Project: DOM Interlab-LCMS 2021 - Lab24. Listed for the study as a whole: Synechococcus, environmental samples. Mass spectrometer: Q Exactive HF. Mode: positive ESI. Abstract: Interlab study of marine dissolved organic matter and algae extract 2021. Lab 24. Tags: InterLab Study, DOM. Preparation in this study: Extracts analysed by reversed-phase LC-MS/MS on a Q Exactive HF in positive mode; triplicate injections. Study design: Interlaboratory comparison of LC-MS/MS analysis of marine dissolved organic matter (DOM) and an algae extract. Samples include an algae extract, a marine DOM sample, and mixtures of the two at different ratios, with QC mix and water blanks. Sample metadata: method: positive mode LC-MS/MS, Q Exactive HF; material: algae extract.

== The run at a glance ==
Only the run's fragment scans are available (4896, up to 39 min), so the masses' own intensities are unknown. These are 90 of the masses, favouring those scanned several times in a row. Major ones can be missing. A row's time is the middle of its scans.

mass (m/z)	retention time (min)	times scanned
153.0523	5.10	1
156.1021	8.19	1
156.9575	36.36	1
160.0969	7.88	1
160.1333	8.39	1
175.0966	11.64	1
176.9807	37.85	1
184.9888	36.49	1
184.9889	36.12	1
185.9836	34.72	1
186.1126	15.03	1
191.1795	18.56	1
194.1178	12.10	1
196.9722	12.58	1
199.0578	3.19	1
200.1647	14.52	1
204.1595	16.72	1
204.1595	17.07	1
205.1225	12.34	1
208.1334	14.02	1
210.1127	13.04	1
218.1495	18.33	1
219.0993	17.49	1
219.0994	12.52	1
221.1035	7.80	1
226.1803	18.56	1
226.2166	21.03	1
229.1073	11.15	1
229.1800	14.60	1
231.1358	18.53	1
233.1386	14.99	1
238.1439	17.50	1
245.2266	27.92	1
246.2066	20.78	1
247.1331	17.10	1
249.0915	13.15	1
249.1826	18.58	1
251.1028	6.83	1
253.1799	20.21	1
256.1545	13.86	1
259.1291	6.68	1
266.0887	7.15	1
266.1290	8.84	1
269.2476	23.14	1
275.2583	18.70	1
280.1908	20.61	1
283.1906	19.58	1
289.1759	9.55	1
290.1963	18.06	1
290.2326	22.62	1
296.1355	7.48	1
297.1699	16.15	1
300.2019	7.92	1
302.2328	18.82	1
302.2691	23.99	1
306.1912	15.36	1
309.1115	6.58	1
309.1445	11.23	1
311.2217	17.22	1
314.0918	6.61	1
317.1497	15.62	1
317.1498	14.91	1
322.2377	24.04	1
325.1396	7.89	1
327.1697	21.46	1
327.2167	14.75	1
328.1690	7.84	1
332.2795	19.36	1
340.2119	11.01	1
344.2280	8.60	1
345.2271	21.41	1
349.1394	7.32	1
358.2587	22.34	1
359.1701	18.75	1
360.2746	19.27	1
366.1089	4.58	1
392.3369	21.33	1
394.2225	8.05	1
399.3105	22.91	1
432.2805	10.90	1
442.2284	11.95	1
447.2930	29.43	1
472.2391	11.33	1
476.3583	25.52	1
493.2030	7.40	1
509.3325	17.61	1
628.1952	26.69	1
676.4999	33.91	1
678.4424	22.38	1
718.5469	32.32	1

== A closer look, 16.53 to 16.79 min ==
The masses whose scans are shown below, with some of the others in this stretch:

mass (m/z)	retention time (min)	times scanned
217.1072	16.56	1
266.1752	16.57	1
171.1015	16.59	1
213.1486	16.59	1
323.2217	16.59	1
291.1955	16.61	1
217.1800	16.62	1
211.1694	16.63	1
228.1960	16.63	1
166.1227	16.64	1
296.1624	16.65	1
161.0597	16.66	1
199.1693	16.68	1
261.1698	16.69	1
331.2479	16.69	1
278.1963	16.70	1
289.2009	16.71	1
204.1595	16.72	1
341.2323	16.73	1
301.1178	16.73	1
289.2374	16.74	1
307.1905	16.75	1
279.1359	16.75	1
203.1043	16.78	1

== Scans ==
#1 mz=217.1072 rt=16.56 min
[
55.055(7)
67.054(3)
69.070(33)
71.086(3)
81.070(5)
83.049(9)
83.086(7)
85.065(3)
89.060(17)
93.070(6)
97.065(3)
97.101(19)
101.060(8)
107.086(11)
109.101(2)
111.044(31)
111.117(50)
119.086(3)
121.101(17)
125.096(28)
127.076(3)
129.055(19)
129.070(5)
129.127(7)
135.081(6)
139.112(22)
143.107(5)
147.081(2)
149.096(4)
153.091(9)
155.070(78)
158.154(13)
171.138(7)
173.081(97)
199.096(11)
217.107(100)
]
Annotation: The ion is C10H17O5+. Estimated probability 0.93.
Assigned peaks:
  217.107: precursor
  199.096: C10H15O4+
  173.081: C8H13O4+
  155.070: C8H11O3+
  153.091: C9H13O2+
  143.107: C8H15O2+
  139.112: C9H15O+
  135.081: C9H11O+
  129.127: C8H17O+
  129.055: C6H9O3+
  125.096: C8H13O+
  111.117: C8H15+
  111.044: C6H7O2+
  107.086: C8H11+
  101.060: C5H9O2+
  97.101: C7H13+
  93.070: C7H9+
  89.060: C4H9O2+
  83.086: C6H11+
  83.049: C5H7O+
  81.070: C6H9+
  69.070: C5H9+
  55.055: C4H7+

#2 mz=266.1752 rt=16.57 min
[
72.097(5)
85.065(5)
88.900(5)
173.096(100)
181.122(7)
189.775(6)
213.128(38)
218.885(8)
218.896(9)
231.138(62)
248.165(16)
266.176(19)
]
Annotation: The ion is C15H24NO3+. Estimated probability 1.00.
Assigned peaks:
  266.176: precursor
  248.165: C15H22NO2+
  231.138: C15H19O2+
  213.128: C15H17O+
  181.122: C11H17O2+
  173.096: C12H13O+
  85.065: C5H9O+

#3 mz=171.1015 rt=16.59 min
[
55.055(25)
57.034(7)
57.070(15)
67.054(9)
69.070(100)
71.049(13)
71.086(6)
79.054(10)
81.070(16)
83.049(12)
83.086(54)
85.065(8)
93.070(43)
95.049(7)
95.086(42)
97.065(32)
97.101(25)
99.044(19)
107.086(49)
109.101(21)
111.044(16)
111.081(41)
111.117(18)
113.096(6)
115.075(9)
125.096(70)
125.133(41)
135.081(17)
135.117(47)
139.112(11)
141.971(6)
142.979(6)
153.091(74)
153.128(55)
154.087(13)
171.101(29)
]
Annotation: Likely formula C9H14O3 ([M+H]+, ion C9H15O3+). Estimated probability 0.94.
Assigned peaks:
  171.101: precursor
  153.091: C9H13O2+
  135.081: C9H11O+
  125.096: C8H13O+
  115.075: C6H11O2+
  113.096: C7H13O+
  111.081: C7H11O+
  111.044: C6H7O2+
  109.101: C8H13+
  107.086: C8H11+
  99.044: C5H7O2+
  97.101: C7H13+
  97.065: C6H9O+
  95.086: C7H11+
  95.049: C6H7O+
  93.070: C7H9+
  85.065: C5H9O+
  83.086: C6H11+
  83.049: C5H7O+
  81.070: C6H9+
  79.054: C6H7+
  71.086: C5H11+
  71.049: C4H7O+
  69.070: C5H9+
  67.054: C5H7+
  57.070: C4H9+
  57.034: C3H5O+
  55.055: C4H7+
Ranked candidates for C9H14O3 [M+H]+:
  4-hydroxybut-2-enyl 2-methylbut-2-enoate, CC=C(C)C(=O)OCC=CCO (0.10)
  Myrotheciumone A, CC1C2CC(=O)OC2CC1(C)O (0.05)
  not listed (0.85)

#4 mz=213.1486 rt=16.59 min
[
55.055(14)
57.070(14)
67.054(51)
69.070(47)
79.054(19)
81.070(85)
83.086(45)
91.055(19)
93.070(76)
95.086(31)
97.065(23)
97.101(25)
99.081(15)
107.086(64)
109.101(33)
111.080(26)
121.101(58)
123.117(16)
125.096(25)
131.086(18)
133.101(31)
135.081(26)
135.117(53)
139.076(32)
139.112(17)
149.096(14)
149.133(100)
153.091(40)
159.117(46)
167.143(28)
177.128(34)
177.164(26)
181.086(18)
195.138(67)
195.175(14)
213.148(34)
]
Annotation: The ion is C12H21O3+. Estimated probability 1.00.
Assigned peaks:
  213.148: precursor
  195.138: C12H19O2+
  177.128: C12H17O+
  167.143: C11H19O+
  159.117: C12H15+
  153.091: C9H13O2+
  149.133: C11H17+
  149.096: C10H13O+
  139.112: C9H15O+
  139.076: C8H11O2+
  135.117: C10H15+
  135.081: C9H11O+
  133.101: C10H13+
  131.086: C10H11+
  125.096: C8H13O+
  123.117: C9H15+
  111.080: C7H11O+
  109.101: C8H13+
  107.086: C8H11+
  99.081: C6H11O+
  97.101: C7H13+
  97.065: C6H9O+
  95.086: C7H11+
  93.070: C7H9+
  91.055: C7H7+
  83.086: C6H11+
  81.070: C6H9+
  79.054: C6H7+
  69.070: C5H9+
  67.054: C5H7+
  57.070: C4H9+
  55.055: C4H7+

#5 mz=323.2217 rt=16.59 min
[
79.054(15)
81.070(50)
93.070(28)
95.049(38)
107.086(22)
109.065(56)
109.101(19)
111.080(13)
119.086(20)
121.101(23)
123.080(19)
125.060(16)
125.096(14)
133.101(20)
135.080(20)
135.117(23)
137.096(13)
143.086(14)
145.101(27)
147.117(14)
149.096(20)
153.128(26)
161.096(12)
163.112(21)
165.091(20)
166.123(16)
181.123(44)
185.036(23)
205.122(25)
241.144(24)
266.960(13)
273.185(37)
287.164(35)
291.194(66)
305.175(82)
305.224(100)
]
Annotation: Tentative composition C19H31O4+. This ion alone may not settle the call. Estimated probability 0.87.
Assigned peaks:
  273.185: C18H25O2+
  241.144: C13H21O4+
  205.122: C13H17O2+
  181.123: C11H17O2+
  165.091: C10H13O2+
  163.112: C11H15O+
  161.096: C11H13O+
  153.128: C10H17O+
  149.096: C10H13O+
  147.117: C11H15+
  145.101: C11H13+
  143.086: C11H11+
  137.096: C9H13O+
  135.117: C10H15+
  135.080: C9H11O+
  133.101: C10H13+
  125.096: C8H13O+
  125.060: C7H9O2+
  123.080: C8H11O+
  119.086: C9H11+
  111.080: C7H11O+
  109.101: C8H13+
  109.065: C7H9O+
  107.086: C8H11+
  95.049: C6H7O+
  93.070: C7H9+
  81.070: C6H9+
  79.054: C6H7+

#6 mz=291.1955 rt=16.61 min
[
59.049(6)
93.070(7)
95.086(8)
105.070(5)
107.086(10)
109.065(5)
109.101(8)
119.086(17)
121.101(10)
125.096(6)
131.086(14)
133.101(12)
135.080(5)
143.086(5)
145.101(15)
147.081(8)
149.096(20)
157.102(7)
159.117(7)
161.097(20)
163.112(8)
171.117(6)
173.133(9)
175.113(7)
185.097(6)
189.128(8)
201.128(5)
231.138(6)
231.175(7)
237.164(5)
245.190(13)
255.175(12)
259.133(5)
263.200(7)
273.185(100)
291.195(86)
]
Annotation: The ion is C18H27O3+. This scan alone may not settle the call. Estimated probability 0.93.
Assigned peaks:
  291.195: precursor
  273.185: C18H25O2+
  263.200: C17H27O2+
  255.175: C18H23O+
  245.190: C17H25O+
  237.164: C18H21+
  231.175: C16H23O+
  231.138: C15H19O2+
  201.128: C14H17O+
  189.128: C13H17O+
  175.113: C12H15O+
  173.133: C13H17+
  171.117: C13H15+
  163.112: C11H15O+
  161.097: C11H13O+
  159.117: C12H15+
  157.102: C12H13+
  149.096: C10H13O+
  147.081: C10H11O+
  145.101: C11H13+
  143.086: C11H11+
  135.080: C9H11O+
  133.101: C10H13+
  131.086: C10H11+
  125.096: C8H13O+
  119.086: C9H11+
  109.101: C8H13+
  109.065: C7H9O+
  107.086: C8H11+
  105.070: C8H9+
  95.086: C7H11+
  93.070: C7H9+
  59.049: C3H7O+

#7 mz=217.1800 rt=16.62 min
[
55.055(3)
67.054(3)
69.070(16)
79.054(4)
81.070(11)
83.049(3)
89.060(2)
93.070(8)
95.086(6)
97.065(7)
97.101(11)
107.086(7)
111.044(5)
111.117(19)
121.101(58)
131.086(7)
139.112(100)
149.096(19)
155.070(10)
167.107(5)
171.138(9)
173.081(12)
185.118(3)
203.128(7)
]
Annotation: Likely formula C12H24O3 ([M+H]+, ion C12H25O3+). Estimated probability 0.95.
Assigned peaks:
  171.138: C10H19O2+
  139.112: C9H15O+
  111.117: C8H15+
  107.086: C8H11+
  97.101: C7H13+
  97.065: C6H9O+
  95.086: C7H11+
  93.070: C7H9+
  81.070: C6H9+
  69.070: C5H9+

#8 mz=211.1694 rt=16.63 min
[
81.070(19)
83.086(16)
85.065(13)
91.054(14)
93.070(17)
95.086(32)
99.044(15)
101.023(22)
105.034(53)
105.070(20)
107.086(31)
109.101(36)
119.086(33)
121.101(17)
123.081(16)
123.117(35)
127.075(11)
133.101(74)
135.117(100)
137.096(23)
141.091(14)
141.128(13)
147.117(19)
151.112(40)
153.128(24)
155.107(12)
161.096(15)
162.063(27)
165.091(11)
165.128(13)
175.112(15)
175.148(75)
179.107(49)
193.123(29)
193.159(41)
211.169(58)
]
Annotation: Likely formula C13H22O2 ([M+H]+, ion C13H23O2+). Estimated probability 0.90.
Assigned peaks:
  211.169: precursor
  193.159: C13H21O+
  175.148: C13H19+
  165.128: C11H17O+
  155.107: C9H15O2+
  153.128: C10H17O+
  151.112: C10H15O+
  147.117: C11H15+
  141.128: C9H17O+
  141.091: C8H13O2+
  137.096: C9H13O+
  135.117: C10H15+
  133.101: C10H13+
  127.075: C7H11O2+
  123.117: C9H15+
  123.081: C8H11O+
  109.101: C8H13+
  107.086: C8H11+
  105.070: C8H9+
  99.044: C5H7O2+
  95.086: C7H11+
  93.070: C7H9+
  91.054: C7H7+
  85.065: C5H9O+
  83.086: C6H11+
  81.070: C6H9+

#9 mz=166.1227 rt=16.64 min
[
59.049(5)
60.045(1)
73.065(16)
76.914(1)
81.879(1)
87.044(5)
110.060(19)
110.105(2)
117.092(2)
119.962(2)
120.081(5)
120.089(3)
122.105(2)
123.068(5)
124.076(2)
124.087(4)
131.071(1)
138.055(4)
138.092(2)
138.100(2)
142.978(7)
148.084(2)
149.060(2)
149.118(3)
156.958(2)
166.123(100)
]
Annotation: Tentative composition C10H16NO+. Estimated probability 0.77.
Assigned peaks:
  166.123: precursor
  138.092: C8H12NO+
  124.076: C7H10NO+
  123.068: C7H9NO+•
  120.081: C8H10N+
  110.060: C6H8NO+
  73.065: C4H9O+
  60.045: C2H6NO+
  59.049: C3H7O+

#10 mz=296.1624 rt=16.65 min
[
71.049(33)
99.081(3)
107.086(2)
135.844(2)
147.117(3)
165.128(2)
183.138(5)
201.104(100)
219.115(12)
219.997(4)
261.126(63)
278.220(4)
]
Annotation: Likely formula C13H23ClO4 ([M+NH4]+, ion C13H27ClNO4+). This ion alone may not settle the call. Estimated probability 0.77.
Assigned peaks:
  261.126: C13H22ClO3+
  219.115: C11H20ClO2+
  201.104: C11H18ClO+
  183.138: C11H19O2+
  71.049: C4H7O+

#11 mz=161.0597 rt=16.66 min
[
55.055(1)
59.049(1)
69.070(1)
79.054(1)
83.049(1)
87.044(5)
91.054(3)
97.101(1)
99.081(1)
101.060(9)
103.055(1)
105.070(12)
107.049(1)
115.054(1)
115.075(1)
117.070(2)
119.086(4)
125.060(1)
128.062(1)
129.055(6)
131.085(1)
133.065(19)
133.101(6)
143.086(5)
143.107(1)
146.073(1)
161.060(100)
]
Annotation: The ion is C10H9O2+. Estimated probability 1.00.
Assigned peaks:
  161.060: precursor
  133.065: C9H9O+
  117.070: C9H9+
  105.070: C8H9+
  91.054: C7H7+

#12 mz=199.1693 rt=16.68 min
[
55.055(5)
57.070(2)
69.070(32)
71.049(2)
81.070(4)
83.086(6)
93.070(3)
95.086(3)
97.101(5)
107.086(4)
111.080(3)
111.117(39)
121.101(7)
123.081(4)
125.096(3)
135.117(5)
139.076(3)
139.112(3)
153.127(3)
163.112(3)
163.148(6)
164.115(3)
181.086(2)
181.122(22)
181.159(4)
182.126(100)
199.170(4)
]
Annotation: Likely formula C12H22O2 ([M+H]+, ion C12H23O2+). Some main peaks are unassigned, so the spectrum may be mixed.

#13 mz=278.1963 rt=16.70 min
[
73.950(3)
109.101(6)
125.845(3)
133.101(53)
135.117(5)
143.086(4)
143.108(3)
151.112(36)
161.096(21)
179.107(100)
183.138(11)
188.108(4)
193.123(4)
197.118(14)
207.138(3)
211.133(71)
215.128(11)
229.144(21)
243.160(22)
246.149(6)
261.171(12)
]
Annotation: Likely formula C13H24O5 ([M+NH4]+, ion C13H28NO5+). Estimated probability 0.99.
Assigned peaks:
  261.171: C13H25O5+
  243.160: C13H23O4+
  229.144: C12H21O4+
  215.128: C11H19O4+
  211.133: C12H19O3+
  197.118: C11H17O3+
  183.138: C11H19O2+
  179.107: C11H15O2+
  161.096: C11H13O+
  151.112: C10H15O+
  143.086: C11H11+
  135.117: C10H15+
  133.101: C10H13+
  109.101: C8H13+

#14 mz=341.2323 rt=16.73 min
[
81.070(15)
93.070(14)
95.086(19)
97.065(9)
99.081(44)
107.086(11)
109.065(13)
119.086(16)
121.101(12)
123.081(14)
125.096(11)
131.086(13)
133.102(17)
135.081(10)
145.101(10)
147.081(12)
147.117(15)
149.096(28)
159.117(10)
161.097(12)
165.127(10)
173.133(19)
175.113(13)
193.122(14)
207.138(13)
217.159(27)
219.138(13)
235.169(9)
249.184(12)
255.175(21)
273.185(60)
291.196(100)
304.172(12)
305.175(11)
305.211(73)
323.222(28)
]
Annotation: The ion is C19H33O5+. Estimated probability 1.00.
Assigned peaks:
  323.222: C19H31O4+
  305.211: C19H29O3+
  291.196: C18H27O3+
  273.185: C18H25O2+
  255.175: C18H23O+
  249.184: C16H25O2+
  235.169: C15H23O2+
  207.138: C13H19O2+
  193.122: C12H17O2+
  175.113: C12H15O+
  173.133: C13H17+
  165.127: C11H17O+
  161.097: C11H13O+
  159.117: C12H15+
  149.096: C10H13O+
  147.117: C11H15+
  147.081: C10H11O+
  145.101: C11H13+
  135.081: C9H11O+
  133.102: C10H13+
  131.086: C10H11+
  125.096: C8H13O+
  123.081: C8H11O+
  119.086: C9H11+
  109.065: C7H9O+
  107.086: C8H11+
  99.081: C6H11O+
  97.065: C6H9O+
  95.086: C7H11+
  93.070: C7H9+
  81.070: C6H9+

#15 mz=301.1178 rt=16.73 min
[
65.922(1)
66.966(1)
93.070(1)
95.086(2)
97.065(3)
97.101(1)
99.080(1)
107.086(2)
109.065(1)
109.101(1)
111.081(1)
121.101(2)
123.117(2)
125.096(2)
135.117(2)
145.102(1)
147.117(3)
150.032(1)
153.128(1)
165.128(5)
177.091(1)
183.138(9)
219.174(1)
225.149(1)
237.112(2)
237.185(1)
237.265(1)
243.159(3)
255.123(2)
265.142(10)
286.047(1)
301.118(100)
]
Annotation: Comes out with scan 10, and the two masses fit one molecule, C13H23ClO4, as [M+NH4]+ there and [M+Na]+ here. The ion is then C13H23ClNaO4+.
Assigned peaks:
  301.118: precursor
  265.142: C13H22NaO4+
  243.159: C13H23O4+
  225.149: C13H21O3+
  183.138: C11H19O2+
  165.128: C11H17O+
  153.128: C10H17O+
  147.117: C11H15+
  145.102: C11H13+
  135.117: C10H15+
  125.096: C8H13O+
  123.117: C9H15+
  111.081: C7H11O+
  109.101: C8H13+
  109.065: C7H9O+
  107.086: C8H11+
  99.080: C6H11O+
  97.101: C7H13+
  97.065: C6H9O+
  95.086: C7H11+
  93.070: C7H9+

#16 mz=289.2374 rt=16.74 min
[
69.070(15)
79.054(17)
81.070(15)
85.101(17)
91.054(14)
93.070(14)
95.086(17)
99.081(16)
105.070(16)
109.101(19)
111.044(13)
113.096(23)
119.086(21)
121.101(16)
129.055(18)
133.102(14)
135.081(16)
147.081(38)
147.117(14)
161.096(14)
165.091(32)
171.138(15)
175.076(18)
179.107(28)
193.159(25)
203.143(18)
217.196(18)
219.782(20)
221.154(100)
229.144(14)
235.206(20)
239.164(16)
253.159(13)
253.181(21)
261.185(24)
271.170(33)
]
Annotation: Tentative composition C16H33O4+. The call may need more than this one scan.

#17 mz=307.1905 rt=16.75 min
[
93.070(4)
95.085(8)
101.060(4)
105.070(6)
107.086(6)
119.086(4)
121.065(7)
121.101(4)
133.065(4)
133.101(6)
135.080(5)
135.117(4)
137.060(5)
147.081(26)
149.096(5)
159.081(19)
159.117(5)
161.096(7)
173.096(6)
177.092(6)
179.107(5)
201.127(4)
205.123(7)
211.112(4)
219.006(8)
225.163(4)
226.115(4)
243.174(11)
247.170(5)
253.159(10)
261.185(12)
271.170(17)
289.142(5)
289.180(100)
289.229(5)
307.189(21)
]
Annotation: The ion is C18H27O4+. Estimated probability 1.00.
Assigned peaks:
  307.189: precursor
  289.180: C18H25O3+
  271.170: C18H23O2+
  261.185: C17H25O2+
  253.159: C18H21O+
  247.170: C16H23O2+
  243.174: C17H23O+
  205.123: C13H17O2+
  179.107: C11H15O2+
  177.092: C11H13O2+
  173.096: C12H13O+
  161.096: C11H13O+
  159.117: C12H15+
  159.081: C11H11O+
  149.096: C10H13O+
  147.081: C10H11O+
  137.060: C8H9O2+
  135.080: C9H11O+
  133.101: C10H13+
  121.065: C8H9O+
  107.086: C8H11+
  105.070: C8H9+
  101.060: C5H9O2+
  95.085: C7H11+

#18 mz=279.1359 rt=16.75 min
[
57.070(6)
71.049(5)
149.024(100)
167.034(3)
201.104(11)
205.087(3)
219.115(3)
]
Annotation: Tentative composition C13H24ClO4+. This ion alone may not settle the call.

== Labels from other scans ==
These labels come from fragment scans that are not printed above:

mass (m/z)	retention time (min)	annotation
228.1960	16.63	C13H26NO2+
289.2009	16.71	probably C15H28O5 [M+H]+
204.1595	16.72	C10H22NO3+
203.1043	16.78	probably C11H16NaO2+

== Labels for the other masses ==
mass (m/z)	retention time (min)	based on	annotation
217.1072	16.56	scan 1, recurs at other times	C10H17O5+ (perhaps background, or a peak's tail)
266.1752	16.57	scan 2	C15H24NO3+
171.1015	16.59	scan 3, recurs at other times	probably C9H14O3 [M+H]+ (perhaps background, or a peak's tail)
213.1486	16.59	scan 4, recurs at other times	C12H21O3+ (perhaps background, or a peak's tail)
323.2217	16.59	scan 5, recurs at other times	tentatively C19H31O4+ (perhaps background, or a peak's tail)
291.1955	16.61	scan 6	probably C18H27O3+
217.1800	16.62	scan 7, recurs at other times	probably C12H24O3 [M+H]+ (perhaps background, or a peak's tail)
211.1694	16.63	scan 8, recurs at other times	probably C13H22O2 [M+H]+ (perhaps background, or a peak's tail)
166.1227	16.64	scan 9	tentatively C10H16NO+
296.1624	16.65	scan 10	probably C13H23ClO4 [M+NH4]+
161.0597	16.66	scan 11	C10H9O2+
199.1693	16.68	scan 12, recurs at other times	probably C12H22O2 [M+H]+ (the spectrum may be mixed) (perhaps background, or a peak's tail)
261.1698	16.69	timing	probably [M+H]+ of the molecule that gives 278.1963 (C13H24O5)
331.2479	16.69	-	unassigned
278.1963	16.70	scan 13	probably C13H24O5 [M+NH4]+
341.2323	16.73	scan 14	C19H33O5+
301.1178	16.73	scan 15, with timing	probably [M+Na]+ of the molecule that gives 296.1624 (C13H23ClO4)
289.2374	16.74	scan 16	tentatively C16H33O4+
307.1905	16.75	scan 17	C18H27O4+
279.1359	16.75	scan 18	tentatively C13H24ClO4+

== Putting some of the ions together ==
- At 16.65 min, 2 masses probably come from one molecule, C13H23ClO4: 296.1624 [M+NH4]+ and 301.1178 [M+Na]+.
- At 16.70 min, 2 masses probably come from one molecule, C13H24O5: 278.1963 [M+NH4]+ and 261.1698 [M+H]+.